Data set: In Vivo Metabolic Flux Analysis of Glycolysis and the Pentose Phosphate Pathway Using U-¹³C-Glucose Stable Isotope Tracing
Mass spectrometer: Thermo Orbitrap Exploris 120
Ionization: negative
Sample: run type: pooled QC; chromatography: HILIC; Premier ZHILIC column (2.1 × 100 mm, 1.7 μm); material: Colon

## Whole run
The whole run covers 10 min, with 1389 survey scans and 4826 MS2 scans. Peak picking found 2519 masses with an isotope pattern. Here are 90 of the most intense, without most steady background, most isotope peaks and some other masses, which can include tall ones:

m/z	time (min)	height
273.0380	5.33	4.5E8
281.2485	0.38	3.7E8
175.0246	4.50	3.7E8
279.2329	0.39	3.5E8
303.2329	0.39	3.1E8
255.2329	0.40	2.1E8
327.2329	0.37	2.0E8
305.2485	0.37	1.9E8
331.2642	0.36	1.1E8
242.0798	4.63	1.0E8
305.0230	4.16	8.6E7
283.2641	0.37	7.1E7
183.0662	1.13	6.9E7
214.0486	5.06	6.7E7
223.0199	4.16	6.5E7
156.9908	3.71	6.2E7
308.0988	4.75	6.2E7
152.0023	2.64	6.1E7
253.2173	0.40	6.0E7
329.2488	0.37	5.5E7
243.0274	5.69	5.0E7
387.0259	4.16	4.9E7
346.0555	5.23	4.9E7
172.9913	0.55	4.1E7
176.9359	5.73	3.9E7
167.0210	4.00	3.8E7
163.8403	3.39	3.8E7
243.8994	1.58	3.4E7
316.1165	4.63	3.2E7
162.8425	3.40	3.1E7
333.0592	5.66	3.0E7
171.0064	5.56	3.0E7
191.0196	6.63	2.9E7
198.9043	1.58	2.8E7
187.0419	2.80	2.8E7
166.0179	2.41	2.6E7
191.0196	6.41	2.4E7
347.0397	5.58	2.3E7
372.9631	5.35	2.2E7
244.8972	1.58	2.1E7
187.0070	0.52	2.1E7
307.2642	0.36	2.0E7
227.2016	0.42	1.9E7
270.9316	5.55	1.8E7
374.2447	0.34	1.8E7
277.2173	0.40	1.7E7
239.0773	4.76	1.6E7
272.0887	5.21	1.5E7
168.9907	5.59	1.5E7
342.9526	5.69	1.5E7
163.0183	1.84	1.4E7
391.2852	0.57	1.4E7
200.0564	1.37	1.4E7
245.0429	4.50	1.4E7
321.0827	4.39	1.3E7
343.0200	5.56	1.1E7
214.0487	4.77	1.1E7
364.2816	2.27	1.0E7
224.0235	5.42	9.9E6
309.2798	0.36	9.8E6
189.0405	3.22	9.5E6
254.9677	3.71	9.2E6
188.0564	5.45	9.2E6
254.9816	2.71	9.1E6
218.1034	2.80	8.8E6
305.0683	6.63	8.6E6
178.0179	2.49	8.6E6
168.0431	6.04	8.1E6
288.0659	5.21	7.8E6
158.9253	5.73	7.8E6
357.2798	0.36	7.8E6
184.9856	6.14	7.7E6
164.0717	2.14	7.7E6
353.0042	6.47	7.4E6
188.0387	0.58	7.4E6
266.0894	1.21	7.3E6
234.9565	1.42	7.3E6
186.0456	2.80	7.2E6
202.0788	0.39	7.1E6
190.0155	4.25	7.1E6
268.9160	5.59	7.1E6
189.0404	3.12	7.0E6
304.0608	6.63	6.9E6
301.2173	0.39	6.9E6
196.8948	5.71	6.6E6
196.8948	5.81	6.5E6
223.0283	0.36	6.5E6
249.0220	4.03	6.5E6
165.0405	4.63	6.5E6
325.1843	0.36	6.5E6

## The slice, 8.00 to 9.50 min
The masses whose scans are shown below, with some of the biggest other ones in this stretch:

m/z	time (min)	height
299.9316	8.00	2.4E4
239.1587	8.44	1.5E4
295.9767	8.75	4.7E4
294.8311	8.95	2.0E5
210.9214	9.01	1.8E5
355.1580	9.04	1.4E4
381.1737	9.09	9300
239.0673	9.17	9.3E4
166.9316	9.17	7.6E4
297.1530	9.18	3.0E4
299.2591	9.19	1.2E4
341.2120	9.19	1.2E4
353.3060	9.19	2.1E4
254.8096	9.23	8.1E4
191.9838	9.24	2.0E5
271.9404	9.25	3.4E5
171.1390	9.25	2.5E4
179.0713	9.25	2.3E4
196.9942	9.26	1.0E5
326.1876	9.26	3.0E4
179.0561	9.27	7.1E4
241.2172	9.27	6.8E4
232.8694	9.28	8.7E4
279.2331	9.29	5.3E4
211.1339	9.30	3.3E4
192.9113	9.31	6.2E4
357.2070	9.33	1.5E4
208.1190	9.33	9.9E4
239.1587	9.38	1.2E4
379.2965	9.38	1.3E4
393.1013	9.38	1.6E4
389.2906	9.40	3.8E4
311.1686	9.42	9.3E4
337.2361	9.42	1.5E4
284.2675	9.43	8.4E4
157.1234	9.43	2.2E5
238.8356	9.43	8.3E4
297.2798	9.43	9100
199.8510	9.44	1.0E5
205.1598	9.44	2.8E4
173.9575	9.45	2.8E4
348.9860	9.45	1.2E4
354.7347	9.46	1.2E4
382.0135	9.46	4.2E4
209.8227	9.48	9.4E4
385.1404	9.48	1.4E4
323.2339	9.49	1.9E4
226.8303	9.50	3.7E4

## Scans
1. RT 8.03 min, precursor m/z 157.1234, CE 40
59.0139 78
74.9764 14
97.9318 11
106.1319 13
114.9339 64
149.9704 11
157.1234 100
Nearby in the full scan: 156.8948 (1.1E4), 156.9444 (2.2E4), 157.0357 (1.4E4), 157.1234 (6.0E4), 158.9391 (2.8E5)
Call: C9H17O2-; most likely C9H18O2 as [M-H]-. No structure assigned. The spectrum may be mixed.

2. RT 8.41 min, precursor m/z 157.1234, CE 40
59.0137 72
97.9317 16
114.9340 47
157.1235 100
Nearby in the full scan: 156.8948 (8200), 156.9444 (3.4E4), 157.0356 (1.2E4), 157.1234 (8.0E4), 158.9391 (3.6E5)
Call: C9H17O2-; most likely C9H18O2 as [M-H]-. No structure assigned. Estimated probability 0.87.
Chance of each structure for C9H18O2 [M-H]-: 3,5,5-trimethyl-hexanoic acid, CC(CC(=O)O)CC(C)(C)C 0.25; Heptyl acetate, CCCCCCCOC(C)=O 0.06; 4-Methyl-octanoic Acid, CCCCC(C)CCC(=O)O 0.04; 7-methyloctanoic acid, CC(C)CCCCCC(=O)O 0.04; not listed 0.61
Peak formulas, by exact mass: 59.0137 C2H3O2- (C7H14 lost); 157.1235 C9H17O2- precursor

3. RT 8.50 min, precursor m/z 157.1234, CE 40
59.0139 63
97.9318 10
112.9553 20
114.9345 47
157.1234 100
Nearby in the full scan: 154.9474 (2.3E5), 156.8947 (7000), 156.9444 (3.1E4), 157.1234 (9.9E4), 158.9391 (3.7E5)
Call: C9H17O2-; most likely C9H18O2 as [M-H]-. No structure assigned.

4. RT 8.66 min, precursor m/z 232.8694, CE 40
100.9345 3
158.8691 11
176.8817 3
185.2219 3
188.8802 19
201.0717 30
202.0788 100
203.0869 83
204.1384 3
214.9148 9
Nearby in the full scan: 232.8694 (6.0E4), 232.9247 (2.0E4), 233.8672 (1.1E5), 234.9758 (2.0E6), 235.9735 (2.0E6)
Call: Neutral losses: CO2 to 188.8802, C2H2O3 to 158.8691.

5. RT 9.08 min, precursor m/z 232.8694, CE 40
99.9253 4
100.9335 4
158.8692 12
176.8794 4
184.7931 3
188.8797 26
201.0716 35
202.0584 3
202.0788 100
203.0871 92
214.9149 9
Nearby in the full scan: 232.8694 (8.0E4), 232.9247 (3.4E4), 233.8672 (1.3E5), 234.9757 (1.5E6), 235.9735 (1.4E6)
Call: Neutral losses: CO2 to 188.8797, C2H2O3 to 158.8692.

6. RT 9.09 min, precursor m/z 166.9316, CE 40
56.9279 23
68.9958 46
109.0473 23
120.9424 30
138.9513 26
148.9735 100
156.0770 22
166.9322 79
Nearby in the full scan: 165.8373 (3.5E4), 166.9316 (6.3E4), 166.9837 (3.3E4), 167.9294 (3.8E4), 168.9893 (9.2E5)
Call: Likely inorganic or metal-containing ion. Estimated probability 0.65.

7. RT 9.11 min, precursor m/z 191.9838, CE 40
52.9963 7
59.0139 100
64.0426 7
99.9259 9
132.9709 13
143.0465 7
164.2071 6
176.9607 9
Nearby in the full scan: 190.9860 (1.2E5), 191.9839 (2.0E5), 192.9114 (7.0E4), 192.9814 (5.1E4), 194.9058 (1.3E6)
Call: No annotation.

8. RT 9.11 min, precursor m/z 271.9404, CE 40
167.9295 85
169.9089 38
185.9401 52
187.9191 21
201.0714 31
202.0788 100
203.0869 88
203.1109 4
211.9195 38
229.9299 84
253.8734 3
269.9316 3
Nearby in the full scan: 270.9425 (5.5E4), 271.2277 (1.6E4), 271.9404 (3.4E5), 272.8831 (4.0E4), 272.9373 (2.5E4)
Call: Neutral losses: C2H2O to 229.9299, C2H4O2 to 211.9195, C3H2O3 to 185.9401.

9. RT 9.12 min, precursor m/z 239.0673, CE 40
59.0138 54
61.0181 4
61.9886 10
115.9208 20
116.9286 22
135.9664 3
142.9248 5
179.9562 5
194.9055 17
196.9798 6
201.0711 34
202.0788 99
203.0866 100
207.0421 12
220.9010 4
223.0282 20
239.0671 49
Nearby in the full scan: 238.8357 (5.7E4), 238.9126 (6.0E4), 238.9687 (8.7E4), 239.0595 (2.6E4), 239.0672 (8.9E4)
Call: Small ions: 59.0138 C2H3O2-. The spectrum may be mixed.

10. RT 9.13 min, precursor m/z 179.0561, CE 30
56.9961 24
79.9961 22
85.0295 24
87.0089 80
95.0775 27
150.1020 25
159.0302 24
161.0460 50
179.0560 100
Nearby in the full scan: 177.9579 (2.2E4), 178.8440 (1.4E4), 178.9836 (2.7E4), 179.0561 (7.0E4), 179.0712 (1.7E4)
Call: C6H11O6-; most likely C6H12O6 as [M-H]-. No structure assigned. Estimated probability 0.89. The spectrum may be mixed.
Chance of each structure for C6H12O6 [M-H]-: myo-Inositol, OC1C(O)C(O)C(O)C(O)C1O 0.35; not listed 0.65
Peak formulas, by exact mass: 85.0295 C4H5O2- (C2H6O4 lost); 87.0089 C3H3O3- (C3H8O3 lost); 161.0460 C6H9O5- (H2O lost); 179.0560 C6H11O6- precursor

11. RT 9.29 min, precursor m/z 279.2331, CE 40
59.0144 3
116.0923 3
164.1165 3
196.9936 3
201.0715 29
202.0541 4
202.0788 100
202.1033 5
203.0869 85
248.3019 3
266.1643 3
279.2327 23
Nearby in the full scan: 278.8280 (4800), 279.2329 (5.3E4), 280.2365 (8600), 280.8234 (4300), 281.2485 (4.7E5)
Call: Tentative composition C18H31O2-. Some main peaks are unassigned, so the spectrum may be mixed.

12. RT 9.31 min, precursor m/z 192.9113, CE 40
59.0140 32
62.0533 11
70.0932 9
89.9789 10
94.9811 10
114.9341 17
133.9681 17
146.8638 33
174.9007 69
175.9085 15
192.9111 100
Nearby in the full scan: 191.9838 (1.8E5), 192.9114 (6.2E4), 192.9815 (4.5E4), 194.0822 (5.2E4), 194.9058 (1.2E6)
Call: Likely inorganic or metal-containing ion. Estimated probability 0.80. The spectrum may be mixed.

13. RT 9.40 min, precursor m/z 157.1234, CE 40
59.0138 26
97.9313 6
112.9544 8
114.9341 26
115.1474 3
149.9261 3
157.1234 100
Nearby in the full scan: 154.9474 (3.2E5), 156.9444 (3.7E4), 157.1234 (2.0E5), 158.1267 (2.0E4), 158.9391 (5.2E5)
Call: C9H17O2-; most likely C9H18O2 as [M-H]-. No structure assigned.

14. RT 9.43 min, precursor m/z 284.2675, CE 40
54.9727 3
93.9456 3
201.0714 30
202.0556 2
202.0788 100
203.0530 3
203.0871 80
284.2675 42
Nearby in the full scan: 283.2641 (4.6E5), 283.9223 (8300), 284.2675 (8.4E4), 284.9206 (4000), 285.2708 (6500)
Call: Ion formula C18H35O2-; adduct and structure open. What was isolated is the M+1 isotope of that ion.

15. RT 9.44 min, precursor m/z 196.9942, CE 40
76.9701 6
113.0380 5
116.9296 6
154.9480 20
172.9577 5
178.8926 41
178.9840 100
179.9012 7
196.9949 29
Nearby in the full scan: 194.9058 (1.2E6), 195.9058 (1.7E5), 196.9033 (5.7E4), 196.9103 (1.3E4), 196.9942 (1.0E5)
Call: Likely inorganic or metal-containing ion. Estimated probability 0.80.

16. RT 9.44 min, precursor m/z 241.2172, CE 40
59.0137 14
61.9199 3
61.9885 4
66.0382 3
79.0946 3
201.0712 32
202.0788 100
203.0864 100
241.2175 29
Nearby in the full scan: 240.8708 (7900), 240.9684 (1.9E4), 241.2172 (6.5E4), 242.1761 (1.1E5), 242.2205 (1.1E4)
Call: Ion formula C15H29O2-; adduct and structure open. Some main peaks are unassigned, so the spectrum may be mixed.

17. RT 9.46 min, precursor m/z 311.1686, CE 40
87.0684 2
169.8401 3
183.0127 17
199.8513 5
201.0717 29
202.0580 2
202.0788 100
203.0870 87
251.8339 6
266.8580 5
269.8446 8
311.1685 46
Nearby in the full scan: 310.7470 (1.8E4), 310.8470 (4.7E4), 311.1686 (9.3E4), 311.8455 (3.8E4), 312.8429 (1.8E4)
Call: Tentative composition C17H27O3S-. Some main peaks are unassigned, so the spectrum may be mixed.

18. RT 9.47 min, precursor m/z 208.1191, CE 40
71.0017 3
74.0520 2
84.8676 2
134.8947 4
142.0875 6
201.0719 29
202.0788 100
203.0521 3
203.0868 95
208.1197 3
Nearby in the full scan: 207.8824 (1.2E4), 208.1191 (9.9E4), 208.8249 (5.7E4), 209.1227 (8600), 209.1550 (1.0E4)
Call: Tentative composition C8H18NO5-. Some main peaks are unassigned, so the spectrum may be mixed.

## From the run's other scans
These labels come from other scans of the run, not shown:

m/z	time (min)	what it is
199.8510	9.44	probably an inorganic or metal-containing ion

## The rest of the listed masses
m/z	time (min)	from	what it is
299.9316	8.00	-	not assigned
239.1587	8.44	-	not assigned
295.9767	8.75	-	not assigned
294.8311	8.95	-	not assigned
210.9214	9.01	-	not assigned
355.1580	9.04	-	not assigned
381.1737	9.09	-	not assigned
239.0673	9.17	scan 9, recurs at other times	not assigned (perhaps background, or a peak's tail)
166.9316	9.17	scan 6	probably an inorganic or metal-containing ion
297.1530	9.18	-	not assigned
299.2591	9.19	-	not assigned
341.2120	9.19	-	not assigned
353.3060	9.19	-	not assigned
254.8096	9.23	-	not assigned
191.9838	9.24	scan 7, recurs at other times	not assigned (perhaps background, or a peak's tail)
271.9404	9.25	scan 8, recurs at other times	not assigned (perhaps background, or a peak's tail)
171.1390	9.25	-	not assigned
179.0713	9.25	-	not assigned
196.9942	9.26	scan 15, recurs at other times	probably an inorganic or metal-containing ion (perhaps background, or a peak's tail)
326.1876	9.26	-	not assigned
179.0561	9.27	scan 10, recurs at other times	probably C6H12O6 [M-H]- (the spectrum may be mixed) (perhaps background, or a peak's tail)
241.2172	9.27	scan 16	probably C15H29O2- (the spectrum may be mixed)
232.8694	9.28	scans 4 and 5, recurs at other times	not assigned (perhaps background, or a peak's tail)
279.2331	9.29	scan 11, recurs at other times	tentatively C18H31O2- (the spectrum may be mixed) (perhaps background, or a peak's tail)
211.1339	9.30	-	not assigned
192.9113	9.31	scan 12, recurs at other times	probably an inorganic or metal-containing ion (perhaps background, or a peak's tail)
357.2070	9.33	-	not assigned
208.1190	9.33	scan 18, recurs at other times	tentatively C8H18NO5- (the spectrum may be mixed) (perhaps background, or a peak's tail)
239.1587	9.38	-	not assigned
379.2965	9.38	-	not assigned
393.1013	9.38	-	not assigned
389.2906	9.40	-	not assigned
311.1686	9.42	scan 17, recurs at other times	tentatively C17H27O3S- (the spectrum may be mixed) (perhaps background, or a peak's tail)
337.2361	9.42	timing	probably [2M+Na-2H]- of the molecule that gives 157.1234 (C9H18O2)
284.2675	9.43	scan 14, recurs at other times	perhaps an isotope peak of C18H35O2- (perhaps background, or a peak's tail)
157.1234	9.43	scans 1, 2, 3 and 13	probably C9H18O2 [M-H]- (the spectrum may be mixed)
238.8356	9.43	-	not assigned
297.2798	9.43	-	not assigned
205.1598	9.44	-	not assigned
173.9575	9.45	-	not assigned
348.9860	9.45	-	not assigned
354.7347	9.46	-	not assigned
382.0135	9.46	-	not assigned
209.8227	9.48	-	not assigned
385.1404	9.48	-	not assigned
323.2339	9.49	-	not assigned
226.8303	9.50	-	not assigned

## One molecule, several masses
- At 9.43 min, 2 masses probably come from one molecule, C9H18O2: 157.1234 [M-H]- and 337.2361 [2M+Na-2H]-.